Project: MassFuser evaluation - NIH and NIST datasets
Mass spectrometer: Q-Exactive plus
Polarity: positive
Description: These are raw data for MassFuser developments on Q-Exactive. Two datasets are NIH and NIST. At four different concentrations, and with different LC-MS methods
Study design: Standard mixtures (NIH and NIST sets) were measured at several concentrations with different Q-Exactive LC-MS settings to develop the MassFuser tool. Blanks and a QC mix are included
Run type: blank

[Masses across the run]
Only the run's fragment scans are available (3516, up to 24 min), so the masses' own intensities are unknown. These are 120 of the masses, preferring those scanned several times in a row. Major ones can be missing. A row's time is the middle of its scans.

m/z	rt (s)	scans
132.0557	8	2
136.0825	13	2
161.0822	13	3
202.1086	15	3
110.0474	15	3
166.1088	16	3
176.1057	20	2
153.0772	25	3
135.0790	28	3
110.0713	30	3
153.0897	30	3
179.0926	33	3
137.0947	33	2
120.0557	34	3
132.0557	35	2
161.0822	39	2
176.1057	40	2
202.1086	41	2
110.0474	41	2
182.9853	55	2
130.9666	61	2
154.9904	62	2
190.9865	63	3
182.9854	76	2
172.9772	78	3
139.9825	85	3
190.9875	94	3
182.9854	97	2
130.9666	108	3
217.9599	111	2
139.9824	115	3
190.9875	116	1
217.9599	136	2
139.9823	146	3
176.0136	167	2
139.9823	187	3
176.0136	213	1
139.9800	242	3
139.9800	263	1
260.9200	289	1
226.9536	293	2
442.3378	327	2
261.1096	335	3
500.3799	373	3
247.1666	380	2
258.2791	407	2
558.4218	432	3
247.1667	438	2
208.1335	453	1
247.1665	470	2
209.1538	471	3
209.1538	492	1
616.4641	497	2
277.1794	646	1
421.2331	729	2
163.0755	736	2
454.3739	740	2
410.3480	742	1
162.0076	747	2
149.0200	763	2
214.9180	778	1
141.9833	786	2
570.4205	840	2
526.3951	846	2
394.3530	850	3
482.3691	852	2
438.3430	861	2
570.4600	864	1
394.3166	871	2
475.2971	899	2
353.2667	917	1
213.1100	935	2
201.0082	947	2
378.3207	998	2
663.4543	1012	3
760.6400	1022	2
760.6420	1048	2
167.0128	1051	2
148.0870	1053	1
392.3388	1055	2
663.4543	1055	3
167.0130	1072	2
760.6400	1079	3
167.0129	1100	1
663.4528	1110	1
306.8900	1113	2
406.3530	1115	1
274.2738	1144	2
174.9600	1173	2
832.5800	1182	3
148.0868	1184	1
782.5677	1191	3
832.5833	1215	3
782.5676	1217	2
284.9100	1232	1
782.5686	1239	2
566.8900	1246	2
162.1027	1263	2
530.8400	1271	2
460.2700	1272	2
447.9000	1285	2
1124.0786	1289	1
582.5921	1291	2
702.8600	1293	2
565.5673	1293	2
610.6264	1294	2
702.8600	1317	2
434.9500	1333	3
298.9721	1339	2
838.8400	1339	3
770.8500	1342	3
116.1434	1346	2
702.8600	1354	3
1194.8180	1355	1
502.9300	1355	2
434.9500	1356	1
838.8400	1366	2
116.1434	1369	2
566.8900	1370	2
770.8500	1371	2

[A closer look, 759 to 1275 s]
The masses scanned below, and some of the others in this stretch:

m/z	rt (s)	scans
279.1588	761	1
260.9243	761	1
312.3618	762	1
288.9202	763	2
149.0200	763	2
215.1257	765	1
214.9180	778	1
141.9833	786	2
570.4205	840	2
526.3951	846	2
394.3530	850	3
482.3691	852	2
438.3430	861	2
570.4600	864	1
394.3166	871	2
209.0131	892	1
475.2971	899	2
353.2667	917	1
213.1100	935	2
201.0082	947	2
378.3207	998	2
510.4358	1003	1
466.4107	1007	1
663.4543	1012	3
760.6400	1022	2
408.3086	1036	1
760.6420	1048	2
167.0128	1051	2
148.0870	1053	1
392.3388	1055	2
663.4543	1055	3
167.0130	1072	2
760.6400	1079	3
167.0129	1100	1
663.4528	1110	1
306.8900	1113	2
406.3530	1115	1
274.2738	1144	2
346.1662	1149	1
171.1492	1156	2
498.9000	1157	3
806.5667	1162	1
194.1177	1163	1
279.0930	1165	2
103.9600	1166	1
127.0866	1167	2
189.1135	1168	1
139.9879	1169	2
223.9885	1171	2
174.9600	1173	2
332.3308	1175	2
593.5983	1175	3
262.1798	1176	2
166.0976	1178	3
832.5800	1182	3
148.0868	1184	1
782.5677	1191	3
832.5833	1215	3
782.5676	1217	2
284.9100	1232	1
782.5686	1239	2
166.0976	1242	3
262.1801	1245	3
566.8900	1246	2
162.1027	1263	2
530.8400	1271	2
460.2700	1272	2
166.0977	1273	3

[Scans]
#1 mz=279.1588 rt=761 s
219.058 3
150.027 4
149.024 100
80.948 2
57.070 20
[M+H]+ of C16H22O4; a weak lead is Dibutyl phthalate, CCCCOC(=O)c1ccccc1C(=O)OCCCC or something close to it. Confidence 0.55.
Annotated peaks: 57.070: C4H9+; 149.024: C8H5O3+

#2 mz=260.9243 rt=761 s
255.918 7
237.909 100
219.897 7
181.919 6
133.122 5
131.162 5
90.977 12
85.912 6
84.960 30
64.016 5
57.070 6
Likely inorganic or metal-containing ion. Confidence 0.80.

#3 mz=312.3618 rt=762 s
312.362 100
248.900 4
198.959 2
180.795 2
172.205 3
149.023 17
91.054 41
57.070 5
Formula: undetermined. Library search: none.

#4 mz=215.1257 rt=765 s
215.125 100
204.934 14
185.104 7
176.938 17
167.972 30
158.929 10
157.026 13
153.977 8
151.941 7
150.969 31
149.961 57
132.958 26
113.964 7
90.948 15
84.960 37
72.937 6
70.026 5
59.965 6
Likely inorganic or metal-containing ion. Confidence 0.80.

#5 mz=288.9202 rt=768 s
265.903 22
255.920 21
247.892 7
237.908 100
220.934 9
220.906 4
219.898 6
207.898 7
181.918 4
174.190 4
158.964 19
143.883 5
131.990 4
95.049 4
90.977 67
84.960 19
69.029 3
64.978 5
Likely inorganic or metal-containing ion. Confidence 0.80.

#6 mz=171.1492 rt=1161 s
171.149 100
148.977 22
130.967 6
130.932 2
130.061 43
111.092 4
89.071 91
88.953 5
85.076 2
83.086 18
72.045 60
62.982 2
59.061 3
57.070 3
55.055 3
[M+H]+ of C9H18N2O, probably 3-Cyclohexyl-1,1-dimethylurea, CN(C)C(=O)NC1CCCCC1. Confidence 0.74.
Structure candidates for C9H18N2O [M+H]+, most likely first: 3-Cyclohexyl-1,1-dimethylurea, CN(C)C(=O)NC1CCCCC1 (0.74); something else (0.26)
Annotated peaks: 72.045: C3H6NO+ (C6H13N lost); 83.086: C6H11+ (*C1CCCCC1); 89.071: C3H9N2O+ (C6H10 lost); 111.092: C6H11N2+ (C3H8O lost); 171.149: C9H19N2O+ precursor

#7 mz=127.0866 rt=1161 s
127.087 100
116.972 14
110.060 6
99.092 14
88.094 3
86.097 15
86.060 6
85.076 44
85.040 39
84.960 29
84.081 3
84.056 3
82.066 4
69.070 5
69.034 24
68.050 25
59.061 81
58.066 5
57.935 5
C6H11N2O+; most likely C6H10N2O as [M+H]+. No structure assigned. Confidence 0.88.
Structure candidates for C6H10N2O [M+H]+, most likely first: 2,4-dimethyl-4,5-dihydro-1H-pyrimidin-6-one, CC1=NC(C)CC(=O)N1 (0.43); 2-methyl-1,4,5,6-tetrahydro-1,3-diazepin-7-one, CC1=NCCCC(=O)N1 (0.05); CC=CC(=O)NC(C)=N (in silico) (0.03); something else (0.49)
Annotated peaks: 58.066: C3H8N+ (C3H3NO lost); 59.061: C2H7N2+ (C4H4O lost); 68.050: C4H6N+ (C2H5NO lost); 69.034: C4H5O+ (C2H6N2 lost); 69.070: C5H9+ (CH2N2O lost); 82.066: C5H8N+ (CH3NO lost); 85.040: C3H5N2O+ (C3H6 lost); 85.076: C4H9N2+ (C2H2O lost); 86.060: C4H8NO+ (C2H3N lost); 99.092: C5H11N2+ (CO lost); 110.060: C6H8NO+ (NH3 lost); 127.087: C6H11N2O+ precursor

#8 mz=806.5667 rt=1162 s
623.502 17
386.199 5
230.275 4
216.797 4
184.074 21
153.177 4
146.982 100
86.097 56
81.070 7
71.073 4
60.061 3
Best ion formula, uncertain: C44H82NNaO8P+. Confidence 0.60. Likely class: Glycerophospholipids.
Annotated peaks: 81.070: C6H9+; 86.097: C5H12N+; 146.982: C2H5NaO4P+

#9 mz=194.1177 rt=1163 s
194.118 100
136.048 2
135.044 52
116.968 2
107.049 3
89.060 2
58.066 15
Tentatively (4-carboxyphenyl)methyl-trimethylazanium, C[N+](C)(C)Cc1ccc(C(=O)O)cc1 (C11H16NO2, [M]+). Confidence 0.58.
Structure candidates for C11H16NO2 [M]+, most likely first: (4-carboxyphenyl)methyl-trimethylazanium, C[N+](C)(C)Cc1ccc(C(=O)O)cc1 (0.58); (3-carboxyphenyl)methyl-trimethylazanium, C[N+](C)(C)Cc1cccc(C(=O)O)c1 (0.06); something else (0.36)
Annotated peaks: 58.066: C3H8N+; 107.049: C7H7O+ (C4H9NO lost); 135.044: C8H7O2+ (C3H9N lost); 194.118: C11H16NO2+ precursor

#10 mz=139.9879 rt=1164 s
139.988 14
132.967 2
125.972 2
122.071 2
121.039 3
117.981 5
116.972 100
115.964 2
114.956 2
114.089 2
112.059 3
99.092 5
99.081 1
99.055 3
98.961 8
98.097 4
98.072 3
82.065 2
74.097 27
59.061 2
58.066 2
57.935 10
Likely nickel adduct ion: NiC4H6N2+. Confidence 0.60.

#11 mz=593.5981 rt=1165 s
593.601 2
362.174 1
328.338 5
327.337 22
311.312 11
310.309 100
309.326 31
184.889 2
[M+H]+ of C38H76N2O2; probably CCCCCCCCCCCCCCCCCC(=O)NCCNC(=O)CCCCCCCCCCCCCCCCC or a near isomer. Confidence 0.75. Likely class: Fatty Acyls.
Annotated peaks: 309.326: C20H41N2+; 310.309: C20H40NO+; 327.337: C20H43N2O+; 593.601: C38H77N2O2+ precursor

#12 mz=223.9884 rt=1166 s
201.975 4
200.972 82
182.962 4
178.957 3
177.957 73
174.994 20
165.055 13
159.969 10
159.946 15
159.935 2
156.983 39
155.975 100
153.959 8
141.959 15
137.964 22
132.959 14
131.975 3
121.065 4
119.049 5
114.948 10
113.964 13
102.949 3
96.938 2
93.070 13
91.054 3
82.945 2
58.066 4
Likely inorganic or metal-containing ion. Confidence 0.80.

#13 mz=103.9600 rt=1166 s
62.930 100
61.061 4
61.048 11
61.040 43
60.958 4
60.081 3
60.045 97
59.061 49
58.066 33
Formula: undetermined. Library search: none.

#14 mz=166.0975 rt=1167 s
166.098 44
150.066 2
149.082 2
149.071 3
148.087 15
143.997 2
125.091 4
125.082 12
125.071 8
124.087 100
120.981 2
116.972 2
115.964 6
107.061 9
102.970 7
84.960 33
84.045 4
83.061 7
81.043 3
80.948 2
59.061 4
C8H12N3O+; most likely C8H11N3O as [M+H]+. No structure assigned. Confidence 0.86.
Structure candidates for C8H11N3O [M+H]+, most likely first: N-(2,4-diaminophenyl)acetamide, CC(=O)Nc1ccc(N)cc1N (0.08); CC(=O)Nc1cnc(C)nc1C (in silico) (0.05); N-(2,5-dimethylpyrimidin-4-yl)acetamide, CC(=O)Nc1nc(C)ncc1C (in silico) (0.03); something else (0.84)
Annotated peaks: 83.061: C4H7N2+ (C4H5NO lost); 107.061: C6H7N2+ (C2H5NO lost); 124.087: C6H10N3+ (C2H2O lost); 125.071: C6H9N2O+ (C2H3N lost); 148.087: C8H10N3+ (H2O lost); 166.098: C8H12N3O+ precursor

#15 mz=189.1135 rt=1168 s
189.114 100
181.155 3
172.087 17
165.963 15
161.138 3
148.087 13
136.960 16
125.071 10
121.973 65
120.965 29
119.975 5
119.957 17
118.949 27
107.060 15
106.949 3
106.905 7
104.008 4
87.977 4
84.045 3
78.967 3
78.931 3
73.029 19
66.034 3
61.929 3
Likely inorganic or metal-containing ion. This scan alone may not settle the call. Confidence 0.78.

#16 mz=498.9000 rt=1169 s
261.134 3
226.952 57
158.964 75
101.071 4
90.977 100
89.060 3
Likely salt cluster ion. Confidence 0.96.

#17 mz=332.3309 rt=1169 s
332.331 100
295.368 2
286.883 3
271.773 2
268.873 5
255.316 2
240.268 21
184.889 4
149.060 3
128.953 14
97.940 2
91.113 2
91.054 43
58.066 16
[M]+ of C23H42N; probably Benzyl-dimethyl-tetradecylammonium, CCCCCCCCCCCCCC[N+](C)(C)Cc1ccccc1 or a near isomer. Confidence 0.90. Likely class: Benzene and substituted derivatives. This scan alone may not settle the call.
Annotated peaks: 58.066: C3H8N+; 91.054: C7H7+; 240.268: C16H34N+ (C7H8 lost); 332.331: C23H42N+ precursor

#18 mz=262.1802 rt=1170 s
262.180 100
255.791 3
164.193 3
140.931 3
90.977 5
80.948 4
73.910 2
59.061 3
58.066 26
Best ion formula, uncertain: C16H24NO2+. Confidence 0.53.
Structure candidates, most likely first: Axomadol, COc1cccc(C2(O)CC(O)CCC2CN(C)C)c1 as [M+H-H2O]+ (0.13); ethyl 1,1-dimethyl-4-phenylpiperidin-1-ium-4-carboxylate, CCOC(=O)C1(c2ccccc2)CC[N+](C)(C)CC1 as [M]+ (0.03); something else (0.84)
Annotated peaks: 58.066: C3H8N+; 262.180: C16H24NO2+ precursor

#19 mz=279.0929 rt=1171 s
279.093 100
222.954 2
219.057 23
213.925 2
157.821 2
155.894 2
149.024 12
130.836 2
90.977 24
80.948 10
Best ion formula, uncertain: C18H16OP+.

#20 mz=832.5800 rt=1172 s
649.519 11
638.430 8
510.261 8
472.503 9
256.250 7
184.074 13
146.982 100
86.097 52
Best ion formula, uncertain: C48H83NO8P+. This scan alone may not settle the call. Some main peaks are unassigned, so the spectrum may be mixed.

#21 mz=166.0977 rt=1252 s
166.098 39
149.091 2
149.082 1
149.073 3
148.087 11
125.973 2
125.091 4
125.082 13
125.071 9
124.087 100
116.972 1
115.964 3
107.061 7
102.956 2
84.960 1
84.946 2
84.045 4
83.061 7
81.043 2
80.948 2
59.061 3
Composition C8H12N3O+; not identified further. Confidence 0.99.
Annotated peaks: 83.061: C4H7N2+ (C4H5NO lost); 107.061: C6H7N2+ (C2H5NO lost); 124.087: C6H10N3+ (C2H2O lost); 125.071: C6H9N2O+ (C2H3N lost); 148.087: C8H10N3+ (H2O lost); 166.098: C8H12N3O+ precursor

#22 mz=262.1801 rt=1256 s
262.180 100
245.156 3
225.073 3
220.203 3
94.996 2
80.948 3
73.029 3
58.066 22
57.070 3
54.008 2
Composition C16H24NO2+; not identified further. Confidence 0.98.
Annotated peaks: 57.070: C4H9+; 58.066: C3H8N+; 73.029: C3H5O2+; 245.156: C16H21O2+ (NH3 lost); 262.180: C16H24NO2+ precursor

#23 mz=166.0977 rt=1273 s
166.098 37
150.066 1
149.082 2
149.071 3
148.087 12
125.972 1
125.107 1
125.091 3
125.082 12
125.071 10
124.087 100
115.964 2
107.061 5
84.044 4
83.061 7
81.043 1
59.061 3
C8H12N3O+; most likely C8H11N3O as [M+H]+. No structure assigned. Confidence 0.89.
Structure candidates for C8H11N3O [M+H]+, most likely first: N-(2,5-dimethylpyrimidin-4-yl)acetamide, CC(=O)Nc1nc(C)ncc1C (in silico) (0.09); CC(=O)Nc1cnc(C)nc1C (in silico) (0.04); CC(=O)Nc1nc(C)cnc1C (in silico) (0.04); something else (0.83)
Annotated peaks: 83.061: C4H7N2+ (C4H5NO lost); 107.061: C6H7N2+ (C2H5NO lost); 124.087: C6H10N3+ (C2H2O lost); 125.071: C6H9N2O+ (C2H3N lost); 148.087: C8H10N3+ (H2O lost); 166.098: C8H12N3O+ precursor

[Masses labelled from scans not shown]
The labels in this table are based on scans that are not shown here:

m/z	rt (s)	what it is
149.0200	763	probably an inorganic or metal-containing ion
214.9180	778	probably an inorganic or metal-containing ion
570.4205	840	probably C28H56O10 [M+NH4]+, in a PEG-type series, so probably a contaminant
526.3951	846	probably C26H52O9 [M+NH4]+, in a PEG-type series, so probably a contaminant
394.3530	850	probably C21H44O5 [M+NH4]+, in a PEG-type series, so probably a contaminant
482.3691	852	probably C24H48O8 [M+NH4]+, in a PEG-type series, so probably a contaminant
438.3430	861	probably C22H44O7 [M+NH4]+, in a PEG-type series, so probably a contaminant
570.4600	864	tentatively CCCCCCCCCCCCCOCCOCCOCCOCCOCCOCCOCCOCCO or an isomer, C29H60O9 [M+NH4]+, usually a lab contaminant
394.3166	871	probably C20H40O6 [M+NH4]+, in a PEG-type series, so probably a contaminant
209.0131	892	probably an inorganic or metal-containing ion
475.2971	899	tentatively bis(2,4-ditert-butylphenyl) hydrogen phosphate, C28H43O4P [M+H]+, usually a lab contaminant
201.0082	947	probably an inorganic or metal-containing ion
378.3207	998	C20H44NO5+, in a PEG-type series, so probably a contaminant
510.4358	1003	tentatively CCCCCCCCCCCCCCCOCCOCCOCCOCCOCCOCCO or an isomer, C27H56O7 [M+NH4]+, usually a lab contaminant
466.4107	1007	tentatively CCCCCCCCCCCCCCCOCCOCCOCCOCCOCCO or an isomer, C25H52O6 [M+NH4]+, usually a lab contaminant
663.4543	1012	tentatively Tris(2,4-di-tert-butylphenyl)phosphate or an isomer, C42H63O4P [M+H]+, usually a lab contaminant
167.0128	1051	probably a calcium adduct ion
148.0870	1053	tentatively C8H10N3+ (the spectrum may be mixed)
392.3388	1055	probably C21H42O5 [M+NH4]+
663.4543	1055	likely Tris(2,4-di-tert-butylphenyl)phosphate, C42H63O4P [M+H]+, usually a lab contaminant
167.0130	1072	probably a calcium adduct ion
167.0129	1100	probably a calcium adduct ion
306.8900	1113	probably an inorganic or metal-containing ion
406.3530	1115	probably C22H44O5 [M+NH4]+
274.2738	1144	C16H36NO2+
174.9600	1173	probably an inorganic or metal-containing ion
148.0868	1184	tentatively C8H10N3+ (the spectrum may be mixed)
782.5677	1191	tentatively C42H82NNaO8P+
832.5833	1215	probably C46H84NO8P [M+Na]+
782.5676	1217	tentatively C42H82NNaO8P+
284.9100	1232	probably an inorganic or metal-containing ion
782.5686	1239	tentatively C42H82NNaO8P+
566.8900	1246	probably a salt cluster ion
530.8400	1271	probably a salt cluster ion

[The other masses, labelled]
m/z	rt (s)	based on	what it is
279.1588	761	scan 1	tentatively Dibutyl phthalate or an isomer, C16H22O4 [M+H]+, usually a lab contaminant
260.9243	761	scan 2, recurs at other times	probably an inorganic or metal-containing ion (perhaps background, or a peak's tail)
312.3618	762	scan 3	unassigned
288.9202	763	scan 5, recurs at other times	probably an inorganic or metal-containing ion (perhaps background, or a peak's tail)
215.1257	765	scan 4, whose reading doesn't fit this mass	unassigned
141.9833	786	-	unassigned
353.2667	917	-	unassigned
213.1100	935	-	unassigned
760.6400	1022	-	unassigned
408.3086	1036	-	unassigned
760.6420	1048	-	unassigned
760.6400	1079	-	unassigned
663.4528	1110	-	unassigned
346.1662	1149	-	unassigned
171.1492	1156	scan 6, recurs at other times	likely 3-Cyclohexyl-1,1-dimethylurea, C9H18N2O [M+H]+ (perhaps background, or a peak's tail)
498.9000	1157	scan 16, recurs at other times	probably a salt cluster ion (perhaps background, or a peak's tail)
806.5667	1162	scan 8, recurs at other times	tentatively C44H82NNaO8P+ (perhaps background, or a peak's tail)
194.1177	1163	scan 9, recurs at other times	tentatively (4-carboxyphenyl)methyl-trimethylazanium, C11H16NO2 [M]+, usually a lab contaminant (perhaps background, or a peak's tail)
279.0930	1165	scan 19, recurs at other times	tentatively C18H16OP+ (perhaps background, or a peak's tail)
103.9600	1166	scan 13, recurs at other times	unassigned (perhaps background, or a peak's tail)
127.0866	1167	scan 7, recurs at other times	probably C6H10N2O [M+H]+ (perhaps background, or a peak's tail)
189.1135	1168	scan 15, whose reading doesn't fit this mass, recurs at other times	unassigned (perhaps background, or a peak's tail)
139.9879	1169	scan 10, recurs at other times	probably a nickel adduct ion (perhaps background, or a peak's tail)
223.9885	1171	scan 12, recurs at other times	probably an inorganic or metal-containing ion (perhaps background, or a peak's tail)
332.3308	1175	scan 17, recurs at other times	likely Benzyl-dimethyl-tetradecylammonium or an isomer, C23H42N [M]+, usually a lab contaminant (perhaps background, or a peak's tail)
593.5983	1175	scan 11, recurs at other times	likely CCCCCCCCCCCCCCCCCC(=O)NCCNC(=O)CCCCCCCCCCCCCCCCC or an isomer, C38H76N2O2 [M+H]+, usually a lab contaminant (perhaps background, or a peak's tail)
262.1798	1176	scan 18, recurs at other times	tentatively C16H24NO2+ (perhaps background, or a peak's tail)
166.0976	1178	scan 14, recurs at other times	probably C8H11N3O [M+H]+ (perhaps background, or a peak's tail)
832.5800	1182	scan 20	tentatively C48H83NO8P+ (the spectrum may be mixed)
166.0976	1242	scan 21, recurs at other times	C8H12N3O+ (perhaps background, or a peak's tail)
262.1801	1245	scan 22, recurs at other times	C16H24NO2+ (perhaps background, or a peak's tail)
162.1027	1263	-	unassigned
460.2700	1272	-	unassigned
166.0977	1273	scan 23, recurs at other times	probably C8H11N3O [M+H]+ (perhaps background, or a peak's tail)